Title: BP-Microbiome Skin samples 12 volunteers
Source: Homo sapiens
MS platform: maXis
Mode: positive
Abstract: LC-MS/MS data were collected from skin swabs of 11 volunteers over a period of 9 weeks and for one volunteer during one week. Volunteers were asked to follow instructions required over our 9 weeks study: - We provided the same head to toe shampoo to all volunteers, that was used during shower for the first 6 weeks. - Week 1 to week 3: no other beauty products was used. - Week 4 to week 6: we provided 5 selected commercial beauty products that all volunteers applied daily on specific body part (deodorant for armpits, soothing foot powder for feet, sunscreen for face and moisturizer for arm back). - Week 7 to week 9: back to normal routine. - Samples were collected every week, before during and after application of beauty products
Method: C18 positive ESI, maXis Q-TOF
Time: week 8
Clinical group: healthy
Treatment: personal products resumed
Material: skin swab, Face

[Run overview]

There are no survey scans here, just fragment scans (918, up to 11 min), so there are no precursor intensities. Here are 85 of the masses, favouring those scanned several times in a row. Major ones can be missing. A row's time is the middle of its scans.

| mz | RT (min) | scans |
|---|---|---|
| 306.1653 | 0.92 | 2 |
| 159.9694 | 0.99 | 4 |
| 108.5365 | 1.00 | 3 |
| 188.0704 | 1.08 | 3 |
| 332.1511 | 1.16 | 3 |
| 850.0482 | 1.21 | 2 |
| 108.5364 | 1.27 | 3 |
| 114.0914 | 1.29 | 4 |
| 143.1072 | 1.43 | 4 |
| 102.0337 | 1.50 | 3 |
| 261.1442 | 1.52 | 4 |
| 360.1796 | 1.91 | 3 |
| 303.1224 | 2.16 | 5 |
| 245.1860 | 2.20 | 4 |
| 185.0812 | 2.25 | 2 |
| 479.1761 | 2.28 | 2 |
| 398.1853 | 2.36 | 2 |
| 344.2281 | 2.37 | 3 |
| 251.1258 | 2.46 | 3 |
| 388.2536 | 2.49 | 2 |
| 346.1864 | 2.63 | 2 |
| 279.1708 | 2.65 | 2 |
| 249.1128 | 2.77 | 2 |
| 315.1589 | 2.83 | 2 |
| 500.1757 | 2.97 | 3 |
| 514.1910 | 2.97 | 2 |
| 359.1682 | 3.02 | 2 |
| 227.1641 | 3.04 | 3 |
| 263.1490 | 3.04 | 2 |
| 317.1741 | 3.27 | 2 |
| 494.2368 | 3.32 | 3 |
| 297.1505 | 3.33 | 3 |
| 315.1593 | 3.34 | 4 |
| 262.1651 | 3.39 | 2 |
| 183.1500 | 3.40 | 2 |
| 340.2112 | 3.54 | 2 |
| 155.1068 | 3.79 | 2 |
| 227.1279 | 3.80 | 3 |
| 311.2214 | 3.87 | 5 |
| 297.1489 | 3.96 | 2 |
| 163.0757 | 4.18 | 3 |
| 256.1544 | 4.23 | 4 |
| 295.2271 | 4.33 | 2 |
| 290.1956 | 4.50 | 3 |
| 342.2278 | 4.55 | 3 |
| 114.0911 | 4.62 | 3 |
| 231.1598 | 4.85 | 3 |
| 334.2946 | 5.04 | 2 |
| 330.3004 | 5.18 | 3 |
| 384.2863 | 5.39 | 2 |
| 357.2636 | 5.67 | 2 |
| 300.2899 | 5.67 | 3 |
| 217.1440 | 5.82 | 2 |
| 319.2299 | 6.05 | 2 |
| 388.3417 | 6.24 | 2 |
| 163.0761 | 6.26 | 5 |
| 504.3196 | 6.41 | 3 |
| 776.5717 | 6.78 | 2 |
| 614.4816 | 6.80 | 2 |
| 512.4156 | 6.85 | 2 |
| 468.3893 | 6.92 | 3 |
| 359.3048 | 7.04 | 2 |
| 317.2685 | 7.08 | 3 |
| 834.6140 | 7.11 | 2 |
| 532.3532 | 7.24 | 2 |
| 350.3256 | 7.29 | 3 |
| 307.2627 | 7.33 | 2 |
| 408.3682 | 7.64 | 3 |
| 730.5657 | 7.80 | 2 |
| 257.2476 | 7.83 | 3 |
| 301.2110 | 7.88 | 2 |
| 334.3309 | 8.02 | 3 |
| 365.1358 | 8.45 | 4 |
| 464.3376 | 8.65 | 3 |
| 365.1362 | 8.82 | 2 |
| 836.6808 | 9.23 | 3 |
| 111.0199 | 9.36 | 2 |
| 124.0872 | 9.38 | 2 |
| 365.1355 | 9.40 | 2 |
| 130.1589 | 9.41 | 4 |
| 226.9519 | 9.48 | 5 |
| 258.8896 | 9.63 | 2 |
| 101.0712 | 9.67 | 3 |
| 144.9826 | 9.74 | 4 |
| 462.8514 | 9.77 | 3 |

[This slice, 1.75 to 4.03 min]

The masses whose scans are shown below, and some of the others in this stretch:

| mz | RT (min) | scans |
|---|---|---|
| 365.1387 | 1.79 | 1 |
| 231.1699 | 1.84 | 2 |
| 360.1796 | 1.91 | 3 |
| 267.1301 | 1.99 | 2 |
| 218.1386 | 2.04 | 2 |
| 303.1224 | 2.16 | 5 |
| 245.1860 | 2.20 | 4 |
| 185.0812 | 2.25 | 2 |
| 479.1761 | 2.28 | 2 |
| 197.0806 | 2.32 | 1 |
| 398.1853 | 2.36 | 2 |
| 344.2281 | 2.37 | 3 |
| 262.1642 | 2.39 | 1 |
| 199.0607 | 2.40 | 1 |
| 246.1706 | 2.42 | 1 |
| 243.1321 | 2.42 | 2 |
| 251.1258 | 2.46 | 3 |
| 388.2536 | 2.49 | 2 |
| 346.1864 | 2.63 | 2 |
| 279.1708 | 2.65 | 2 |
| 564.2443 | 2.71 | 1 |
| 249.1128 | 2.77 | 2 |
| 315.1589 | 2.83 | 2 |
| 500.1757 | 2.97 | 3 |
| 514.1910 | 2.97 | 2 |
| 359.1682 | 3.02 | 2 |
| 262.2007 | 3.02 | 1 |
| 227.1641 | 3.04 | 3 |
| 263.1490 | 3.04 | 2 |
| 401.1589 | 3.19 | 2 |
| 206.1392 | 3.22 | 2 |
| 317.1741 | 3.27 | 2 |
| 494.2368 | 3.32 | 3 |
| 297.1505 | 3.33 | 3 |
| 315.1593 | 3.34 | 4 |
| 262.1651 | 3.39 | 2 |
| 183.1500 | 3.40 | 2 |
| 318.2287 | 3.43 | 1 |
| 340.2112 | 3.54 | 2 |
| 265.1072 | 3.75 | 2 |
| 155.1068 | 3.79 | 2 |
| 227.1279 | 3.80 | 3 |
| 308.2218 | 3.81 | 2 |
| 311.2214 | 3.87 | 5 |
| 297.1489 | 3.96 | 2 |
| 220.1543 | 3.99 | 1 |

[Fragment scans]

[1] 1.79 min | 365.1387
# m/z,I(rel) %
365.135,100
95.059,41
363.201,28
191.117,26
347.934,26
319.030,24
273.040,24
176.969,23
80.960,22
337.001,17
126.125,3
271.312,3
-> Tentative composition C20H22NaO5+. Another ion of the same compound would help confirm this. Some main peaks are unassigned, so the spectrum may be mixed.

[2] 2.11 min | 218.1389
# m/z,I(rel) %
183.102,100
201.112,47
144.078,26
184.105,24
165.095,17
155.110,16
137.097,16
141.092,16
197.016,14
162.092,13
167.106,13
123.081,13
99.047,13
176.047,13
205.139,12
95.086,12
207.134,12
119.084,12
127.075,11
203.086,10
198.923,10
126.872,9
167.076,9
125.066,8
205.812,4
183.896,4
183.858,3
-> Likely formula C10H16O4 ([M+NH4]+, ion C10H20NO4+). (p = 0.91).
Ranked candidates for C10H16O4 [M+NH4]+: 0.31 6,9-dioxo-decanoic acid, CC(=O)CCC(=O)CCCCC(=O)O | 0.05 2-[1-(carboxymethyl)cyclohexyl]acetic acid, O=C(O)CC1(CC(=O)O)CCCCC1 | 0.64 other
Assigned peaks: 95.086 C7H11+ | 119.084 C9H11+ | 123.081 C8H11O+ | 127.075 C7H11O2+ (C3H9NO2 lost) | 137.097 C9H13O+ | 141.092 C8H13O2+ (C2H7NO2 lost) | 183.102 C10H15O3+ (H2O + NH3 lost) | 201.112 C10H17O4+ (NH3 lost)

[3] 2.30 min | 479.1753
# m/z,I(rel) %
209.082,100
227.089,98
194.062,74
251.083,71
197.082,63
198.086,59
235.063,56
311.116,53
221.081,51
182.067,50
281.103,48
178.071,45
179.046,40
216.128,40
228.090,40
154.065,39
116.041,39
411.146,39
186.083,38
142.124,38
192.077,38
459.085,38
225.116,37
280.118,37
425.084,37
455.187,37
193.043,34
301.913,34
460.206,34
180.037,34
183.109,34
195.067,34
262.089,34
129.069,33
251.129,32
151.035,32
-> Ion formula C20H31O13+; adduct and structure open. This scan alone may not settle the call. Some main peaks are unassigned, so the spectrum may be mixed.

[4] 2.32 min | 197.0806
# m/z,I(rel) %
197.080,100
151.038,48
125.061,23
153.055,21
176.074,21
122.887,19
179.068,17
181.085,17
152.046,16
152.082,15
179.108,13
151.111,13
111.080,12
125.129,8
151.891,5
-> Likely formula C10H12O4 ([M+H]+, ion C10H13O4+). (p = 0.70).
Ranked candidates for C10H12O4 [M+H]+: 0.17 7-(2-hydroxypropyl)-1,3-benzodioxol-5-ol, CC(O)Cc1cc(O)cc2c1OCO2 | 0.11 6-methoxy-3,4-dihydro-2H-chromene-2,7-diol, COc1cc2c(cc1O)OC(O)CC2 | 0.72 other
Assigned peaks: 111.080 C7H11O+ (C3H2O3 lost) | 151.038 C8H7O3+ (C2H6O lost) | 153.055 C8H9O3+ (C2H4O lost) | 179.068 C10H11O3+ (H2O lost) | 197.080 C10H13O4+ (precursor)

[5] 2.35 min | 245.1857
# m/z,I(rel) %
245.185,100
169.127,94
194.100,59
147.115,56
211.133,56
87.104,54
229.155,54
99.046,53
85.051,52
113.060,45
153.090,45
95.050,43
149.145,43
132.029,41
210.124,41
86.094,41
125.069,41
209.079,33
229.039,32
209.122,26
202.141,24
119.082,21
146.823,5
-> Ion formula C12H25N2O3+; adduct and structure open. This scan alone may not settle the call. Some main peaks are unassigned, so the spectrum may be mixed.

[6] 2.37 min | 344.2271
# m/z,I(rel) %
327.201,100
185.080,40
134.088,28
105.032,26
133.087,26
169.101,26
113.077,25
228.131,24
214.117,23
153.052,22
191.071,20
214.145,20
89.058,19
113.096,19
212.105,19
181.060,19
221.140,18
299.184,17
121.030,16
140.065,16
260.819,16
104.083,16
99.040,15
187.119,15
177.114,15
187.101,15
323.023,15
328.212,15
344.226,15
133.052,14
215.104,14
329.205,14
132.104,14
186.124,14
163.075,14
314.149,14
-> Ion formula C14H34NO8+; adduct and structure open. This scan alone may not settle the call.

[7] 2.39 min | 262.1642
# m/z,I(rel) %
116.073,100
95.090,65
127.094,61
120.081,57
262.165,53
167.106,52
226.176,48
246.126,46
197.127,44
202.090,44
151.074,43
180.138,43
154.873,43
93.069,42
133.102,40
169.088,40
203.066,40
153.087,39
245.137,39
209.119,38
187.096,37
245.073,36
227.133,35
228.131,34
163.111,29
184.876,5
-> Tentative composition C12H24NO5+. The call may need more than this one scan. Some main peaks are unassigned, so the spectrum may be mixed.

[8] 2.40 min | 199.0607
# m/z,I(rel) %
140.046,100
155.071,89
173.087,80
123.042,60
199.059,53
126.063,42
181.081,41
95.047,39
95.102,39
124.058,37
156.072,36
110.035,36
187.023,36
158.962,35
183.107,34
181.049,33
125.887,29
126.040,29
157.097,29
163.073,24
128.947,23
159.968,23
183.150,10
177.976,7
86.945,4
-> Tentatively Syringic acid, COc1cc(C(=O)O)cc(OC)c1O or a related isomer (C9H10O5, [M+H]+). Some main peaks are unassigned, so the spectrum may be mixed.

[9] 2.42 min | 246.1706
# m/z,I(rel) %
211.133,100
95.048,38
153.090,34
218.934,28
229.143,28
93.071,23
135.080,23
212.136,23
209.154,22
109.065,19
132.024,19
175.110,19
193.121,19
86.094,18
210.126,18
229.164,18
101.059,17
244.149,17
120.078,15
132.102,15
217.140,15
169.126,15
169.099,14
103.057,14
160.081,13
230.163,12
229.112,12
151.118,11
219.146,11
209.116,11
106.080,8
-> Ion formula C12H24NO4+; adduct and structure open. (p = 0.98).
Assigned peaks: 93.071 C7H9+ | 95.048 C6H7O+ | 101.059 C5H9O2+ | 109.065 C7H9O+ | 132.102 C6H14NO2+ | 135.080 C9H11O+ | 153.090 C9H13O2+ | 193.121 C12H17O2+ (2 H2O + NH3 lost) | 211.133 C12H19O3+ (H2O + NH3 lost) | 229.143 C12H21O4+ (NH3 lost)

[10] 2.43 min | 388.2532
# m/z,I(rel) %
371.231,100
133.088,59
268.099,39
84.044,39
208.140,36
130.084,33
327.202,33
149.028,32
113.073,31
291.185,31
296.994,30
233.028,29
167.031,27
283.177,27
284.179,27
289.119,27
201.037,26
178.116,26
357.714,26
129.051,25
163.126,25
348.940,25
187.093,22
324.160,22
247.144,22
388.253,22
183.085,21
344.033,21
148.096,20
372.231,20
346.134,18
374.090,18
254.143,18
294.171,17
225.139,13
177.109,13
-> Tentative composition C16H38NO9+. This scan alone may not settle the call. Some main peaks are unassigned, so the spectrum may be mixed.

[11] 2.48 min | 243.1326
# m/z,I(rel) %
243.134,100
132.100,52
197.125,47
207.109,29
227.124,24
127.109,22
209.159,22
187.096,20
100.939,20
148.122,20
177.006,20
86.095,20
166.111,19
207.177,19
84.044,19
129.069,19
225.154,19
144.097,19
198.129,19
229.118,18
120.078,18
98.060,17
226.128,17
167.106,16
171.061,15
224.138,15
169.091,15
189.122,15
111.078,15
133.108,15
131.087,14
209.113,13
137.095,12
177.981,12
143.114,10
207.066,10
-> Ion formula C11H19N2O4+; adduct and structure open. This scan alone may not settle the call.

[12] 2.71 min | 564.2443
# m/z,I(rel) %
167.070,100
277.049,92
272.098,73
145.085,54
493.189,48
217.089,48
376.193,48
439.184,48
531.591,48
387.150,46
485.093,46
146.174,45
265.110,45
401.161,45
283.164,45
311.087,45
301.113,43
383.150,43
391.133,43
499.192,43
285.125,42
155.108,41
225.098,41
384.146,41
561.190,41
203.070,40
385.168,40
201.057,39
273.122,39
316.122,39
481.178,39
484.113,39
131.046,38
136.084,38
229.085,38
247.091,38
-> Tentative composition C28H38NO11+. (p = 0.56).
Assigned peaks: 145.085 C7H13O3+ | 155.108 C9H15O2+ | 167.070 C9H11O3+ | 203.070 C12H11O3+ | 225.098 C8H17O7+ | 229.085 C14H13O3+ | 272.098 C8H18NO9+ | 277.049 C17H9O4+ | 285.125 C21H17O+ | 301.113 C10H21O10+ | 316.122 C10H22NO10+ | 376.193 C17H30NO8+ | 383.150 C22H23O6+ | 385.168 C15H29O11+ | 493.189 C28H29O8+ | 499.192 C27H31O9+

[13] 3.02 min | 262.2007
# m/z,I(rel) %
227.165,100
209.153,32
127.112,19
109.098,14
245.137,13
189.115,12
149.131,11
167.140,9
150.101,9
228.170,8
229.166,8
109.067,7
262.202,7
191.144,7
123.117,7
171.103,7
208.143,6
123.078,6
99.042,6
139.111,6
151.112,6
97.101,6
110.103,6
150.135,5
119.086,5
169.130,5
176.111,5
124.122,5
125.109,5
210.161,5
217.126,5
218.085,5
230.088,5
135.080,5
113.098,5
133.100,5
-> Likely formula C13H24O4 ([M+NH4]+, ion C13H28NO4+). (p = 0.93).
Assigned peaks: 97.101 C7H13+ | 119.086 C9H11+ | 123.117 C9H15+ | 127.112 C8H15O+ | 133.100 C10H13+ | 135.080 C9H11O+ | 139.111 C9H15O+ | 149.131 C11H17+ | 151.112 C10H15O+ | 191.144 C13H19O+ | 209.153 C13H21O2+ (2 H2O + NH3 lost) | 227.165 C13H23O3+ (H2O + NH3 lost) | 262.202 C13H28NO4+ (precursor)

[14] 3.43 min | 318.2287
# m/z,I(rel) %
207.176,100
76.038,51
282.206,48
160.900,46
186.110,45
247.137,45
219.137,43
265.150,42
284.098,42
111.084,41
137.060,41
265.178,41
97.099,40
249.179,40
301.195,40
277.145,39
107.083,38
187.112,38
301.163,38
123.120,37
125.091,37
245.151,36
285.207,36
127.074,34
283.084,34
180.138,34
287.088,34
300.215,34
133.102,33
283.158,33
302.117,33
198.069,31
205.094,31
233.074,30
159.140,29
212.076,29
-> Tentative composition C16H32NO5+. This scan alone may not settle the call. Some main peaks are unassigned, so the spectrum may be mixed.

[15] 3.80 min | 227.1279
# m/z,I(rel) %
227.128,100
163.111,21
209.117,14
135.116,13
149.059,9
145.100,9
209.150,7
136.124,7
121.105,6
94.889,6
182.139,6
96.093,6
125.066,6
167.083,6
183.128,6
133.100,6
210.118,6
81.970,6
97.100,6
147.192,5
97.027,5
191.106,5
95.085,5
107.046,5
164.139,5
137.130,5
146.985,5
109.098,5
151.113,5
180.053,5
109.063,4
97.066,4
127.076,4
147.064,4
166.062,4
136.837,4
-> Ion formula C12H19O4+; adduct and structure open. (p = 0.97).
Assigned peaks: 95.085 C7H11+ | 97.066 C6H9O+ | 97.100 C7H13+ | 127.076 C7H11O2+ | 133.100 C10H13+ (C2H6O4 lost) | 135.116 C10H15+ (C2H4O4 lost) | 145.100 C11H13+ | 147.064 C6H11O4+ (C6H8 lost) | 149.059 C9H9O2+ | 151.113 C10H15O+ (C2H4O3 lost) | 163.111 C11H15O+ (CH2O2 + H2O lost) | 191.106 C12H15O2+ (2 H2O lost) | 209.117 C12H17O3+ (H2O lost) | 227.128 C12H19O4+ (precursor)

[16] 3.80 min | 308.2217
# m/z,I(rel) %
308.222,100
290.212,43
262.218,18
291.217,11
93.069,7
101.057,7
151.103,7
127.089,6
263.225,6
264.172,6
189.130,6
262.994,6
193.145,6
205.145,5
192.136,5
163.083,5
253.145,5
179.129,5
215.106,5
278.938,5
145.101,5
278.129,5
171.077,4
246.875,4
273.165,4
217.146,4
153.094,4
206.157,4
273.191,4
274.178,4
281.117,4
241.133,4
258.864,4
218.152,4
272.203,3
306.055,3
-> Ion formula C18H30NO3+; adduct and structure open. (p = 0.96).
Ranked candidates for C18H29NO3 [M+H]+: 0.18 O=C(O)CC1(CN2CC3(CCCCC3)CC2=O)CCCCC1 | 0.82 other
Assigned peaks: 93.069 C7H9+ | 145.101 C11H13+ | 218.152 C14H20NO+ (C4H10O2 lost) | 262.218 C17H28NO+ (CH2O2 lost) | 272.203 C18H26NO+ (2 H2O lost) | 274.178 C17H24NO2+ | 290.212 C18H28NO2+ (H2O lost) | 308.222 C18H30NO3+ (precursor)

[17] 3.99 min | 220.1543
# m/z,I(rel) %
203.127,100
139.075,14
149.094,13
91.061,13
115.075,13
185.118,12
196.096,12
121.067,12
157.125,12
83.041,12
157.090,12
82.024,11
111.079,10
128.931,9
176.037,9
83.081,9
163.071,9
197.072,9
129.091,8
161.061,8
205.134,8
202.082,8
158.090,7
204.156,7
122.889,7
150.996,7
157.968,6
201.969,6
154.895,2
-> Ion formula C10H22NO4+; adduct and structure open. (p = 0.94).
Assigned peaks: 115.075 C6H11O2+ | 129.091 C7H13O2+ (C3H9NO2 lost) | 139.075 C8H11O2+ | 185.118 C10H17O3+ (H2O + NH3 lost) | 203.127 C10H19O4+ (NH3 lost)

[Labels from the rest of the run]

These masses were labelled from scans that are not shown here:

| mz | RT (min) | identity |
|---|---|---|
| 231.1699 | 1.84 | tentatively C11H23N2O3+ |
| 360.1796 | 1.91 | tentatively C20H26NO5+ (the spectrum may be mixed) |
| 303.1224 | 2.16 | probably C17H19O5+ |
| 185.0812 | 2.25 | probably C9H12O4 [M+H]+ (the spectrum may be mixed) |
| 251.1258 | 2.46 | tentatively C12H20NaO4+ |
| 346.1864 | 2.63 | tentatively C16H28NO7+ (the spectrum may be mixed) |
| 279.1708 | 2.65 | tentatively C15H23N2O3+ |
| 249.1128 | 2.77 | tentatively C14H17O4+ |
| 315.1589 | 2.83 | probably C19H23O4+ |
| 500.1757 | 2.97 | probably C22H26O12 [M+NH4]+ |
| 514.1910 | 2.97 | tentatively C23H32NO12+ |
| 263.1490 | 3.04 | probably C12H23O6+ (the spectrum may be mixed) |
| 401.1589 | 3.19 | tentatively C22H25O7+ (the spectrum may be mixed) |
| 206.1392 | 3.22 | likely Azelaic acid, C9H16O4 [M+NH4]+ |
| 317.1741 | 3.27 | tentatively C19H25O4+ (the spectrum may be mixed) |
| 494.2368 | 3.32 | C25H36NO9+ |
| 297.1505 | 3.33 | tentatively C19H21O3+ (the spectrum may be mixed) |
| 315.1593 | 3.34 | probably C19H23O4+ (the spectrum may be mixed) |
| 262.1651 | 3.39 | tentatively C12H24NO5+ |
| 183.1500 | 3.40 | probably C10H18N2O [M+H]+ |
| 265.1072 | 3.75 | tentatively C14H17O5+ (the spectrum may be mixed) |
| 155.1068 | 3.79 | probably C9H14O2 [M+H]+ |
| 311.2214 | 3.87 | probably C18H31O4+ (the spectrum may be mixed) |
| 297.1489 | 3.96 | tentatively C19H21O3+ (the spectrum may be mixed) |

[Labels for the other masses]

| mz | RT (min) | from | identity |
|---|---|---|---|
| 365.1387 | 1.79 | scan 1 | tentatively C20H22NaO5+ (the spectrum may be mixed) |
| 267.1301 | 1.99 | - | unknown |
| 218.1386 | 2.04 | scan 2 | probably C10H16O4 [M+NH4]+ |
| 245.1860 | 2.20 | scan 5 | probably C12H25N2O3+ (the spectrum may be mixed) |
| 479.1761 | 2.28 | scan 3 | probably C20H31O13+ (the spectrum may be mixed) |
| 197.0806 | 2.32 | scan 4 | probably C10H12O4 [M+H]+ |
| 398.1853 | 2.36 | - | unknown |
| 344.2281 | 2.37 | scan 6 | probably C14H34NO8+ |
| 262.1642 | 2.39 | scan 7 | tentatively C12H24NO5+ (the spectrum may be mixed) |
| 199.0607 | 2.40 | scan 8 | tentatively Syringic acid or an isomer, C9H10O5 [M+H]+ (the spectrum may be mixed) |
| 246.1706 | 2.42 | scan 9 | C12H24NO4+ |
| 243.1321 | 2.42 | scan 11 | probably C11H19N2O4+ |
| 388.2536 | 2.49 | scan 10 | tentatively C16H38NO9+ (the spectrum may be mixed) |
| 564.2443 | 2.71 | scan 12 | tentatively C28H38NO11+ |
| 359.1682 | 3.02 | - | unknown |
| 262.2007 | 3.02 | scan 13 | probably C13H24O4 [M+NH4]+ |
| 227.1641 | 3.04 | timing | probably [M+H-H2O]+ of the molecule that gives 262.2007 (C13H24O4) |
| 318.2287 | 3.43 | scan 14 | tentatively C16H32NO5+ (the spectrum may be mixed) |
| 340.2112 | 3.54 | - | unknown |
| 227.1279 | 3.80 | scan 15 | C12H19O4+ |
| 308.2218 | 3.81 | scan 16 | C18H30NO3+ |
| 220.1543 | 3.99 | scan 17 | C10H22NO4+ |

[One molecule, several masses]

- At 3.02 min, 2 masses probably come from one molecule, C13H24O4: 262.2007 [M+NH4]+ and 227.1641 [M+H-H2O]+.